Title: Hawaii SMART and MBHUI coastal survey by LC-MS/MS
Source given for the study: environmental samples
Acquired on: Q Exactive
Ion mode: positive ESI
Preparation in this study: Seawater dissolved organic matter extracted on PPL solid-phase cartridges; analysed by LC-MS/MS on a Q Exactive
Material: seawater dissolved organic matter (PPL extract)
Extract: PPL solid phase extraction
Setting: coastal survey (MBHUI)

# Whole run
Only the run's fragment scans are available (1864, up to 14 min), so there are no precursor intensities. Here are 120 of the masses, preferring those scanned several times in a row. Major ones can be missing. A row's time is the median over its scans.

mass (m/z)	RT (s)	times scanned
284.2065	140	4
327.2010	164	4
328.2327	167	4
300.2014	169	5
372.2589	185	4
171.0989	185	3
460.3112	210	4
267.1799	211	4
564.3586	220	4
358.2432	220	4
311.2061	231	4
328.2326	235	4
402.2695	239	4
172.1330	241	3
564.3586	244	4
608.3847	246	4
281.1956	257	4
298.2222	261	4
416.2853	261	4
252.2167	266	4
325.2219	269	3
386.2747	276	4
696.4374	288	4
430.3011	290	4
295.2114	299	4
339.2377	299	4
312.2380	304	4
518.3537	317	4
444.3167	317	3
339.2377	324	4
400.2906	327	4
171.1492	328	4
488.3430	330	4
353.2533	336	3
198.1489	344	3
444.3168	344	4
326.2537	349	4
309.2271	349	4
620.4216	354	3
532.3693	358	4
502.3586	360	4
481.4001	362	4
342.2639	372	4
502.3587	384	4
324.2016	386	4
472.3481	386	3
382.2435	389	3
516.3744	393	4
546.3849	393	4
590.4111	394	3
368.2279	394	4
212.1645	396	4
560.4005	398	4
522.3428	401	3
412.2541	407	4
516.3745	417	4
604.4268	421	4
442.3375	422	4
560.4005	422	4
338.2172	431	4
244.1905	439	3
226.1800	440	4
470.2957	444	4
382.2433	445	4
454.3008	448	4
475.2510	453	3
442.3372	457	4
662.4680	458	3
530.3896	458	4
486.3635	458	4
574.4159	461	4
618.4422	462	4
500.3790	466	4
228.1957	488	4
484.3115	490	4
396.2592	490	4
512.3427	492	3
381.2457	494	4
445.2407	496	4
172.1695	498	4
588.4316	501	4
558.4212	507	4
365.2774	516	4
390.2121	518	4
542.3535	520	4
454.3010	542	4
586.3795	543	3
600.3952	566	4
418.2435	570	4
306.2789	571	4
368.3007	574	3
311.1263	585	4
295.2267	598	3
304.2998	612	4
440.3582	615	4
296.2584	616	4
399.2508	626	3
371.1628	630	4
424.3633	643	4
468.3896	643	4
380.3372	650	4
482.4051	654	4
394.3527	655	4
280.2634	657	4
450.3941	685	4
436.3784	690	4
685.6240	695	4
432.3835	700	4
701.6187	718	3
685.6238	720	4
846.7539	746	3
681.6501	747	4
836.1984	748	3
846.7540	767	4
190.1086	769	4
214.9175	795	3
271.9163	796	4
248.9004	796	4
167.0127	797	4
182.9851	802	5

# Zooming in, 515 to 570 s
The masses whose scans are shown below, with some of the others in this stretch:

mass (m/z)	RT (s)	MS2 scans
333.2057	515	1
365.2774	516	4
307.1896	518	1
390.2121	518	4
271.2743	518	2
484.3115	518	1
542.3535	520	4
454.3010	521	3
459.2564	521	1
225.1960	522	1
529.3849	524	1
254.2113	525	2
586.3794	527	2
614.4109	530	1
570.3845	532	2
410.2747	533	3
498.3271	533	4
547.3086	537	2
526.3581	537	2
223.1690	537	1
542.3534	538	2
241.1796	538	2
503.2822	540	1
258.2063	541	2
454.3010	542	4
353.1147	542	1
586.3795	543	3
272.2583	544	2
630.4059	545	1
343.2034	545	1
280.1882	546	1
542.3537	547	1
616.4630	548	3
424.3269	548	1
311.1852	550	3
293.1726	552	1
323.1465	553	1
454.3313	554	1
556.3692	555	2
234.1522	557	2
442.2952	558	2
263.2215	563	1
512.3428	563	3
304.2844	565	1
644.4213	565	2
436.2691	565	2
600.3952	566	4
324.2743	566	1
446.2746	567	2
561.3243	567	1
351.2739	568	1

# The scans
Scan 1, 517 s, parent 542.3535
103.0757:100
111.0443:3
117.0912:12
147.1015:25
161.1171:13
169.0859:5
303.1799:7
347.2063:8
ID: Ion C25H52NO11+, likely [M+NH4]+ of C25H48O11; structure open.
Annotated peaks:
  169.0859 = C9H13O3+
  161.1171 = C8H17O3+
  147.1015 = C7H15O3+
  117.0912 = C6H13O2+
  103.0757 = C5H11O2+

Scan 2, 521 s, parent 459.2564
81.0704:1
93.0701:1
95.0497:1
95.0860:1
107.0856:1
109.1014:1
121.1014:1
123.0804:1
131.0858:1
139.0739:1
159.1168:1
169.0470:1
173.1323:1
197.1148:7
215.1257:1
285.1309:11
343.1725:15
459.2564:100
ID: Ion C21H40NaO9+, likely [M+Na]+ of C21H40O9; structure open. This ion alone may not settle the call.
Annotated peaks:
  459.2564 = C21H40NaO9+ (precursor)
  285.1309 = C12H22NaO6+ (C9H18O3 lost)
  215.1257 = C9H20NaO4+
  197.1148 = C9H18NaO3+
  173.1323 = C13H17+
  169.0470 = C6H10NaO4+
  159.1168 = C12H15+
  139.0739 = C6H12NaO2+
  131.0858 = C10H11+
  123.0804 = C8H11O+
  121.1014 = C9H13+
  109.1014 = C8H13+
  107.0856 = C8H11+
  95.0860 = C7H11+
  95.0497 = C6H7O+
  93.0701 = C7H9+
  81.0704 = C6H9+

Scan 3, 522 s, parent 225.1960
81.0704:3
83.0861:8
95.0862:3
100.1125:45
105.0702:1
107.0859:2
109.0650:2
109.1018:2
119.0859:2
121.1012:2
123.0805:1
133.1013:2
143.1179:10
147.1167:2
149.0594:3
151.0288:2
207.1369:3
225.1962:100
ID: [M+H]+ of C13H24N2O, probably Dicyclohexylurea, O=C(NC1CCCCC1)NC1CCCCC1. Likely class: Organic carbonic acids and derivatives.
Possible structures for C13H24N2O [M+H]+ (probability):
  Dicyclohexylurea, O=C(NC1CCCCC1)NC1CCCCC1: 0.90
  other: 0.10
Annotated peaks:
  225.1962 = C13H25N2O+ (precursor)
  147.1167 = C11H15+
  143.1179 = C7H15N2O+ from *NC(=O)NC1CCCCC1
  133.1013 = C10H13+
  121.1012 = C9H13+ (C4H12N2O lost)
  119.0859 = C9H11+
  109.1018 = C8H13+ (C5H12N2O lost)
  107.0859 = C8H11+ (C5H14N2O lost)
  100.1125 = C6H14N+ from *NC1CCCCC1
  95.0862 = C7H11+ (C6H14N2O lost)
  83.0861 = C6H11+ from *C1CCCCC1
  81.0704 = C6H9+ (C7H16N2O lost)

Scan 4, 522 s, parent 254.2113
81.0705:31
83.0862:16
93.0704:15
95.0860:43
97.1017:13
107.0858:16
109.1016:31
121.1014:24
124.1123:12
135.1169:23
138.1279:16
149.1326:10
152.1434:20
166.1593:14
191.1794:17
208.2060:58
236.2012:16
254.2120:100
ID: The ion is C15H28NO2+.
Annotated peaks:
  254.2120 = C15H28NO2+ (precursor)
  236.2012 = C15H26NO+ (H2O lost)
  208.2060 = C14H26N+ (CH2O2 lost)
  191.1794 = C14H23+ (CH5NO2 lost)
  166.1593 = C11H20N+ (C4H8O2 lost)
  152.1434 = C10H18N+ (C5H10O2 lost)
  149.1326 = C11H17+ (C4H11NO2 lost)
  138.1279 = C9H16N+ (C6H12O2 lost)
  135.1169 = C10H15+ (C5H13NO2 lost)
  124.1123 = C8H14N+ (C7H14O2 lost)
  121.1014 = C9H13+ (C6H15NO2 lost)
  109.1016 = C8H13+ (C7H15NO2 lost)
  107.0858 = C8H11+ (C7H17NO2 lost)
  97.1017 = C7H13+ (C8H15NO2 lost)
  95.0860 = C7H11+ (C8H17NO2 lost)
  93.0704 = C7H9+ (C8H19NO2 lost)
  83.0862 = C6H11+ (C9H17NO2 lost)
  81.0705 = C6H9+ (C9H19NO2 lost)

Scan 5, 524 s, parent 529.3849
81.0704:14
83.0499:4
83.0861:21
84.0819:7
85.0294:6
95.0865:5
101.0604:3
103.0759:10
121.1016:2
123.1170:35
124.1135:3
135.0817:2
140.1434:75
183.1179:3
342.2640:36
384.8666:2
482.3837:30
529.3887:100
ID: Tentative composition C28H53N2O7+.
Annotated peaks:
  529.3887 = C28H53N2O7+ (precursor)
  342.2640 = C19H36NO4+ (C9H17NO3 lost)
  140.1434 = C9H18N+
  123.1170 = C9H15+
  103.0759 = C5H11O2+
  101.0604 = C5H9O2+
  95.0865 = C7H11+
  85.0294 = C4H5O2+
  84.0819 = C5H10N+
  83.0861 = C6H11+
  83.0499 = C5H7O+
  81.0704 = C6H9+

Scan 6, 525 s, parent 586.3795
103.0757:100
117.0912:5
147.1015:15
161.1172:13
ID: Ion C27H56NO12+, likely [M+NH4]+ of C27H52O12; structure open.
Annotated peaks:
  161.1172 = C8H17O3+
  147.1015 = C7H15O3+
  117.0912 = C6H13O2+
  103.0757 = C5H11O2+

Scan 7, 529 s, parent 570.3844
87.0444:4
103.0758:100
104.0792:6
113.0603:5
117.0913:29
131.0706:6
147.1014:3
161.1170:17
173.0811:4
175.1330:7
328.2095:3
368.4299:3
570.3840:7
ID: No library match. Ranked ion formulas (unconfirmed): C27H56NO11+ 0.67. The first would be C27H52O11 as [M+NH4]+. Under C27H56NO11+: fragments: 175.1330 C9H19O3+, 173.0811 C8H13O4+, 161.1170 C8H17O3+, 131.0706 C6H11O3+, 117.0913 C6H13O2+, 113.0603 C6H9O2+, 103.0758 C5H11O2+.

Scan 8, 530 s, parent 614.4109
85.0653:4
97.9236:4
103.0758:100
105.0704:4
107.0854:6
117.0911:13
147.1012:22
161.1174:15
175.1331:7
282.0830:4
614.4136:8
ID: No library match. Formula: undetermined. Fragments with one fitting formula: 161.1174 C8H17O3+, 117.0911 C6H13O2+, 107.0854 C8H11+, 103.0758 C5H11O2+.

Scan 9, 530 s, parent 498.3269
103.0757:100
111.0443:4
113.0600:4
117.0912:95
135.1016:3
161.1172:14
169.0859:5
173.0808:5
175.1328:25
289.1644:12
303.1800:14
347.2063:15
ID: Ion C23H48NO10+, likely [M+NH4]+ of C23H44O10; structure open.
Annotated peaks:
  175.1328 = C9H19O3+
  173.0808 = C8H13O4+
  169.0859 = C9H13O3+
  161.1172 = C8H17O3+
  117.0912 = C6H13O2+
  113.0600 = C6H9O2+
  111.0443 = C6H7O2+
  103.0757 = C5H11O2+

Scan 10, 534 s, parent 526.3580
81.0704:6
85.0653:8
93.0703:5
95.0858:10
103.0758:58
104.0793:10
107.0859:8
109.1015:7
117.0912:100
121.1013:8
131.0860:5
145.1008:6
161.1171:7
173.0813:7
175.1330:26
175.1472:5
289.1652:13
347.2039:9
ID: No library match. Ranked ion formulas (unconfirmed): C25H52NO10+ 0.66. The first would be C25H48O10 as [M+NH4]+. Under C25H52NO10+: peaks explained: 289.1652 C14H25O6+, 175.1330 C9H19O3+, 173.0813 C8H13O4+, 161.1171 C8H17O3+, 145.1008 C11H13+, 131.0860 C10H11+, 121.1013 C9H13+, 117.0912 C6H13O2+, 109.1015 C8H13+, 107.0859 C8H11+, 103.0758 C5H11O2+, 95.0858 C7H11+, 93.0703 C7H9+, 85.0653 C5H9O+, 81.0704 C6H9+.

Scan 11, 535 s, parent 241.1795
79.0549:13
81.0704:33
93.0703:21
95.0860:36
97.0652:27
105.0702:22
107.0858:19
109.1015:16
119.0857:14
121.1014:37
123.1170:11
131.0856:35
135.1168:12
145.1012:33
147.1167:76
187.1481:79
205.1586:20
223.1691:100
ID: A weak lead: FA 14:2;O, C14H24O3, [M+H]+.
Annotated peaks:
  223.1691 = C14H23O2+ (H2O lost)
  205.1586 = C14H21O+ (2 H2O lost)
  187.1481 = C14H19+ (3 H2O lost)
  147.1167 = C11H15+
  145.1012 = C11H13+
  135.1168 = C10H15+ (C4H10O3 lost)
  131.0856 = C10H11+
  123.1170 = C9H15+ (C5H10O3 lost)
  121.1014 = C9H13+ (C5H12O3 lost)
  119.0857 = C9H11+
  109.1015 = C8H13+ (C6H12O3 lost)
  107.0858 = C8H11+ (C6H14O3 lost)
  105.0702 = C8H9+
  97.0652 = C6H9O+ (C8H16O2 lost)
  95.0860 = C7H11+ (C7H14O3 lost)
  93.0703 = C7H9+ (C7H16O3 lost)
  81.0704 = C6H9+ (C8H16O3 lost)
  79.0549 = C6H7+ (C8H18O3 lost)

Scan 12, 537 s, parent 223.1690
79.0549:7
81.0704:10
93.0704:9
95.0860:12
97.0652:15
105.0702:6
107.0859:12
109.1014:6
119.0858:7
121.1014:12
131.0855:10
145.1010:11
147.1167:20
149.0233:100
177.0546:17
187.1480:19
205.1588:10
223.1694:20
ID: Elutes with scan 11, and together they fit one molecule, C14H24O3, as [M+H]+ there and [M+H-H2O]+ here. That would make the ion C14H23O2+.

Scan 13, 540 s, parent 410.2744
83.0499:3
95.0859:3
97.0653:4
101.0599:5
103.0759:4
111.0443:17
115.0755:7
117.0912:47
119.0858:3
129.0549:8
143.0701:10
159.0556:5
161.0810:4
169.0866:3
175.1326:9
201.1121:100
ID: Ion C19H40NO8+, likely [M+NH4]+ of C19H36O8; structure open.
Annotated peaks:
  201.1121 = C10H17O4+
  175.1326 = C9H19O3+
  161.0810 = C7H13O4+
  143.0701 = C7H11O3+
  129.0549 = C6H9O3+
  117.0912 = C6H13O2+
  115.0755 = C6H11O2+
  111.0443 = C6H7O2+
  103.0759 = C5H11O2+
  101.0599 = C5H9O2+
  97.0653 = C6H9O+

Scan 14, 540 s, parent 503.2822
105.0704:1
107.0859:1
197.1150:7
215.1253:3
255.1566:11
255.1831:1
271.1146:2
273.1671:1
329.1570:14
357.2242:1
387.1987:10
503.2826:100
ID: Tentative composition C23H44NaO10+.
Annotated peaks:
  503.2826 = C23H44NaO10+ (precursor)
  329.1570 = C14H26NaO7+ (C9H18O3 lost)
  255.1566 = C12H24NaO4+
  215.1253 = C9H20NaO4+
  197.1150 = C9H18NaO3+
  107.0859 = C8H11+

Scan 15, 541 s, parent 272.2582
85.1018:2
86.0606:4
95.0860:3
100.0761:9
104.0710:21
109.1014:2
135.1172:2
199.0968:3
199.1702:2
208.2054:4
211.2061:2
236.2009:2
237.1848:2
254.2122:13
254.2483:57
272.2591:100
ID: Ion C16H34NO2+, likely [M+H]+ of C16H33NO2; structure open.
Annotated peaks:
  272.2591 = C16H34NO2+ (precursor)
  254.2483 = C16H32NO+ (H2O lost)
  109.1014 = C8H13+
  104.0710 = C4H10NO2+ (C12H24 lost)
  100.0761 = C5H10NO+ (C11H24O lost)
  95.0860 = C7H11+
  86.0606 = C4H8NO+ (C12H26O lost)

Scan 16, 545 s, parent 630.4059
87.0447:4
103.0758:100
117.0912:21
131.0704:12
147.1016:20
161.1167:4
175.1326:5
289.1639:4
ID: Ion C29H60NO13+, likely [M+NH4]+ of C29H56O13; structure open.
Annotated peaks:
  175.1326 = C9H19O3+
  147.1016 = C7H15O3+
  131.0704 = C6H11O3+
  117.0912 = C6H13O2+
  103.0758 = C5H11O2+

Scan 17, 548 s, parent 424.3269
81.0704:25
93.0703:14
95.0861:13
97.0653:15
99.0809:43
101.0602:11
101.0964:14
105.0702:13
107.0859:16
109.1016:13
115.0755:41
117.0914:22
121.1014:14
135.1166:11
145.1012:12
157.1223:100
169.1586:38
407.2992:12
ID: Ion C21H46NO7+, likely [M+NH4]+ of C21H42O7; structure open. Likely class: Organooxygen compounds.
Possible structures for C21H42O7 [M+NH4]+ (probability):
  C=CCOCC(C)OCC(C)OCC(C)OCC(C)OCC(C)OCC(C)O: 0.41
  other: 0.59
Annotated peaks:
  169.1586 = C11H21O+
  157.1223 = C9H17O2+
  145.1012 = C11H13+
  135.1166 = C10H15+
  121.1014 = C9H13+
  117.0914 = C6H13O2+
  115.0755 = C6H11O2+
  109.1016 = C8H13+
  107.0859 = C8H11+
  105.0702 = C8H9+
  101.0964 = C6H13O+
  101.0602 = C5H9O2+
  99.0809 = C6H11O+
  97.0653 = C6H9O+
  95.0861 = C7H11+
  93.0703 = C7H9+
  81.0704 = C6H9+

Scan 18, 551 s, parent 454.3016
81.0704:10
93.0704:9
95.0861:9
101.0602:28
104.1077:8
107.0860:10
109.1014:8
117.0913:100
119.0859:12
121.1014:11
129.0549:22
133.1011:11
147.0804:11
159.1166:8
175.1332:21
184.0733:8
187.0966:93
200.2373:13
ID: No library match. Ranked ion formulas (unconfirmed): C21H44NO9+ 0.65. Under C21H44NO9+: fragment formulas: 200.2373 C13H30N+, 187.0966 C9H15O4+, 175.1332 C9H19O3+, 159.1166 C12H15+, 147.0804 C10H11O+, 133.1011 C10H13+, 129.0549 C6H9O3+, 121.1014 C9H13+, 119.0859 C9H11+, 117.0913 C6H13O2+, 109.1014 C8H13+, 107.0860 C8H11+, 101.0602 C5H9O2+, 95.0861 C7H11+, 93.0704 C7H9+, 81.0704 C6H9+.

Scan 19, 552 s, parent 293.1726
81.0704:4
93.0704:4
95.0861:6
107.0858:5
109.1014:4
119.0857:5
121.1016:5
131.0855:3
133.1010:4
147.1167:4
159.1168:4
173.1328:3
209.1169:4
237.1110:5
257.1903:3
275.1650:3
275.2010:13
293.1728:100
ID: Tentative composition C15H26NaO4+. This ion alone may not settle the call.
Annotated peaks:
  293.1728 = C15H26NaO4+ (precursor)
  237.1110 = C11H18NaO4+ (C4H8 lost)
  209.1169 = C12H17O3+
  173.1328 = C13H17+
  159.1168 = C12H15+
  147.1167 = C11H15+
  133.1010 = C10H13+
  131.0855 = C10H11+
  121.1016 = C9H13+ (C6H13NaO4 lost)
  119.0857 = C9H11+
  109.1014 = C8H13+ (C7H13NaO4 lost)
  107.0858 = C8H11+ (C7H15NaO4 lost)
  95.0861 = C7H11+ (C8H15NaO4 lost)
  93.0704 = C7H9+
  81.0704 = C6H9+

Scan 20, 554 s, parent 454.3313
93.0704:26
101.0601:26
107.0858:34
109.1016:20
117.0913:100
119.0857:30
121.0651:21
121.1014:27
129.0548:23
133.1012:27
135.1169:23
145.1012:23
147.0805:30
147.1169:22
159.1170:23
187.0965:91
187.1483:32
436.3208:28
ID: Tentative composition C29H44NO3+.
Annotated peaks:
  187.1483 = C14H19+
  159.1170 = C12H15+
  147.1169 = C11H15+
  147.0805 = C10H11O+
  145.1012 = C11H13+
  135.1169 = C10H15+
  133.1012 = C10H13+
  129.0548 = C6H9O3+
  121.1014 = C9H13+
  121.0651 = C8H9O+
  119.0857 = C9H11+
  117.0913 = C6H13O2+
  109.1016 = C8H13+
  107.0858 = C8H11+
  101.0601 = C5H9O2+
  93.0704 = C7H9+

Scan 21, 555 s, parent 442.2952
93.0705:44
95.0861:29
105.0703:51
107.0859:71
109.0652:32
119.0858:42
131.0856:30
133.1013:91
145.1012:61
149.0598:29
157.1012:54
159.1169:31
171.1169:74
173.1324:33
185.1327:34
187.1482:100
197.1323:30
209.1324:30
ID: The ion is C27H40NO4+.
Annotated peaks:
  209.1324 = C16H17+
  197.1323 = C15H17+
  187.1482 = C14H19+
  185.1327 = C14H17+
  173.1324 = C13H17+
  171.1169 = C13H15+
  159.1169 = C12H15+
  157.1012 = C12H13+
  149.0598 = C9H9O2+
  145.1012 = C11H13+
  133.1013 = C10H13+
  131.0856 = C10H11+
  119.0858 = C9H11+
  109.0652 = C7H9O+
  107.0859 = C8H11+
  105.0703 = C8H9+
  95.0861 = C7H11+
  93.0705 = C7H9+

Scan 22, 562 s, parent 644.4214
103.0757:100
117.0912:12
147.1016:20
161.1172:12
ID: Ion C30H62NO13+, likely [M+NH4]+ of C30H58O13; structure open. Likely class: Organooxygen compounds.
Annotated peaks:
  161.1172 = C8H17O3+
  147.1016 = C7H15O3+
  117.0912 = C6H13O2+
  103.0757 = C5H11O2+

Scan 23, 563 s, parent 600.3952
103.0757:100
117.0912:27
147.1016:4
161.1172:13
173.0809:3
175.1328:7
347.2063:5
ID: Ion C28H58NO12+, likely [M+NH4]+ of C28H54O12; structure open. Likely class: Organooxygen compounds.
Annotated peaks:
  175.1328 = C9H19O3+
  161.1172 = C8H17O3+
  147.1016 = C7H15O3+
  117.0912 = C6H13O2+
  103.0757 = C5H11O2+

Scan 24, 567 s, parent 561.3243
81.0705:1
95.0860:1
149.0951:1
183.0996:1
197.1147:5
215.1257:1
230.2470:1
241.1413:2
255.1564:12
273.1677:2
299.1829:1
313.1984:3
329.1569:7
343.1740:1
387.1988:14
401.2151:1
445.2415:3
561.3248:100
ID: The ion is C26H50NaO11+. This ion alone may not settle the call.

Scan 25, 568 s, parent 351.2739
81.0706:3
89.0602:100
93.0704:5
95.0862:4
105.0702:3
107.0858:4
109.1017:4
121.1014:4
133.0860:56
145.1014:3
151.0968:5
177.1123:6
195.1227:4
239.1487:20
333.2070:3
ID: Ion C18H39O6+, likely [M+H]+ of C18H38O6; structure open. Likely class: Organooxygen compounds.
Possible structures for C18H38O6 [M+H]+ (probability):
  3,6,9,12,15-Pentaoxatricosan-1-ol, CCCCCCCCOCCOCCOCCOCCOCCO: 0.50
  CCCCCC(CC)OCCOCCOCCOCCOCCO: 0.04
  other: 0.46
Annotated peaks:
  195.1227 = C8H19O5+ (C10H20O lost)
  177.1123 = C8H17O4+ (C10H22O2 lost)
  151.0968 = C6H15O4+
  133.0860 = C6H13O3+
  107.0858 = C8H11+
  93.0704 = C7H9+
  89.0602 = C4H9O2+

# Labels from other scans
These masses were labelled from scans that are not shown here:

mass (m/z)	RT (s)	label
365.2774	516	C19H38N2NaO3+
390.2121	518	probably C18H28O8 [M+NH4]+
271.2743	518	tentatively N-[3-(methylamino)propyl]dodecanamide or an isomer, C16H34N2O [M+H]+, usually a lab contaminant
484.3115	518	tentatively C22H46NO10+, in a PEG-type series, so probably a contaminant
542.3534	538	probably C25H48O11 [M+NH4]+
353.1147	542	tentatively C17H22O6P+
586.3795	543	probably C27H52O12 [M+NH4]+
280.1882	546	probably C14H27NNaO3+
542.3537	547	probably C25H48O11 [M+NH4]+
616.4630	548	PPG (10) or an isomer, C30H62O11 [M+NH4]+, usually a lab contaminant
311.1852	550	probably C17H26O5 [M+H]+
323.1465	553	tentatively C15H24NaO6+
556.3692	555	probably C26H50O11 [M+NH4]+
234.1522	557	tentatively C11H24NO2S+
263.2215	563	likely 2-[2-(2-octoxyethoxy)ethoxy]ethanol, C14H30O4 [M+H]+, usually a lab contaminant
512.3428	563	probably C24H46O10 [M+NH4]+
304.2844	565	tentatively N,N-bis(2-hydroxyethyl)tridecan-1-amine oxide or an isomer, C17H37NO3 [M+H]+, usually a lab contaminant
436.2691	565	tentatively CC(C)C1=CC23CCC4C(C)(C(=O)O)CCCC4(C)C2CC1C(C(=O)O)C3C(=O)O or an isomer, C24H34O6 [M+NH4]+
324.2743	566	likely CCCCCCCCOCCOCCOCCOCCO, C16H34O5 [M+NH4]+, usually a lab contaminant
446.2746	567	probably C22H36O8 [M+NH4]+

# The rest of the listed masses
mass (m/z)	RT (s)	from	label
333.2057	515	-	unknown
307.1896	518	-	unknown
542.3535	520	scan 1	probably C25H48O11 [M+NH4]+
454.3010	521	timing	probably [M+NH4]+ of the molecule that gives 459.2564 (C21H40O9)
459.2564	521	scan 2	probably C21H40O9 [M+Na]+
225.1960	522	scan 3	likely Dicyclohexylurea, C13H24N2O [M+H]+, usually a lab contaminant
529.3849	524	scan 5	tentatively C28H53N2O7+
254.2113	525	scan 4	C15H28NO2+
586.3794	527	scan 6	probably C27H52O12 [M+NH4]+
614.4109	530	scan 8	unknown
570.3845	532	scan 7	unknown
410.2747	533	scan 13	probably C19H36O8 [M+NH4]+
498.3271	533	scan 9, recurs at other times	probably C23H44O10 [M+NH4]+ (perhaps background, or a peak's tail)
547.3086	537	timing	probably [M+Na]+ of the molecule that gives 542.3534 (C25H48O11)
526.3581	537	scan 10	unknown
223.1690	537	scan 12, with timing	probably [M+H-H2O]+ of the molecule that gives 241.1796 (tentatively FA 14:2;O)
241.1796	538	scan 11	tentatively FA 14:2;O, C14H24O3 [M+H]+
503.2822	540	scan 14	tentatively C23H44NaO10+
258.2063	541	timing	probably [M+NH4]+ of the molecule that gives 241.1796 (tentatively FA 14:2;O)
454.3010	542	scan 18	unknown
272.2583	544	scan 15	probably C16H33NO2 [M+H]+
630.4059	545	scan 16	probably C29H56O13 [M+NH4]+
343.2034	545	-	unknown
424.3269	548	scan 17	probably C21H42O7 [M+NH4]+
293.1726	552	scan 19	tentatively C15H26NaO4+
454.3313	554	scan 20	tentatively C29H44NO3+
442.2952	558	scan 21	C27H40NO4+
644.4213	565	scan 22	probably C30H58O13 [M+NH4]+
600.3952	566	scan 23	probably C28H54O12 [M+NH4]+
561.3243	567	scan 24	probably C26H50NaO11+
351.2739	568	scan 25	probably C18H38O6 [M+H]+

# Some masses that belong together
- At 521 s, 2 masses probably come from one molecule, C21H40O9: 459.2564 [M+Na]+ and 454.3010 [M+NH4]+.
- At 538 s, 2 masses probably come from one molecule, C25H48O11: 542.3534 [M+NH4]+ and 547.3086 [M+Na]+.
- At 538 s, 3 masses probably come from one molecule, tentatively FA 14:2;O (C14H24O3): 241.1796 [M+H]+, 258.2063 [M+NH4]+ and 223.1690 [M+H-H2O]+.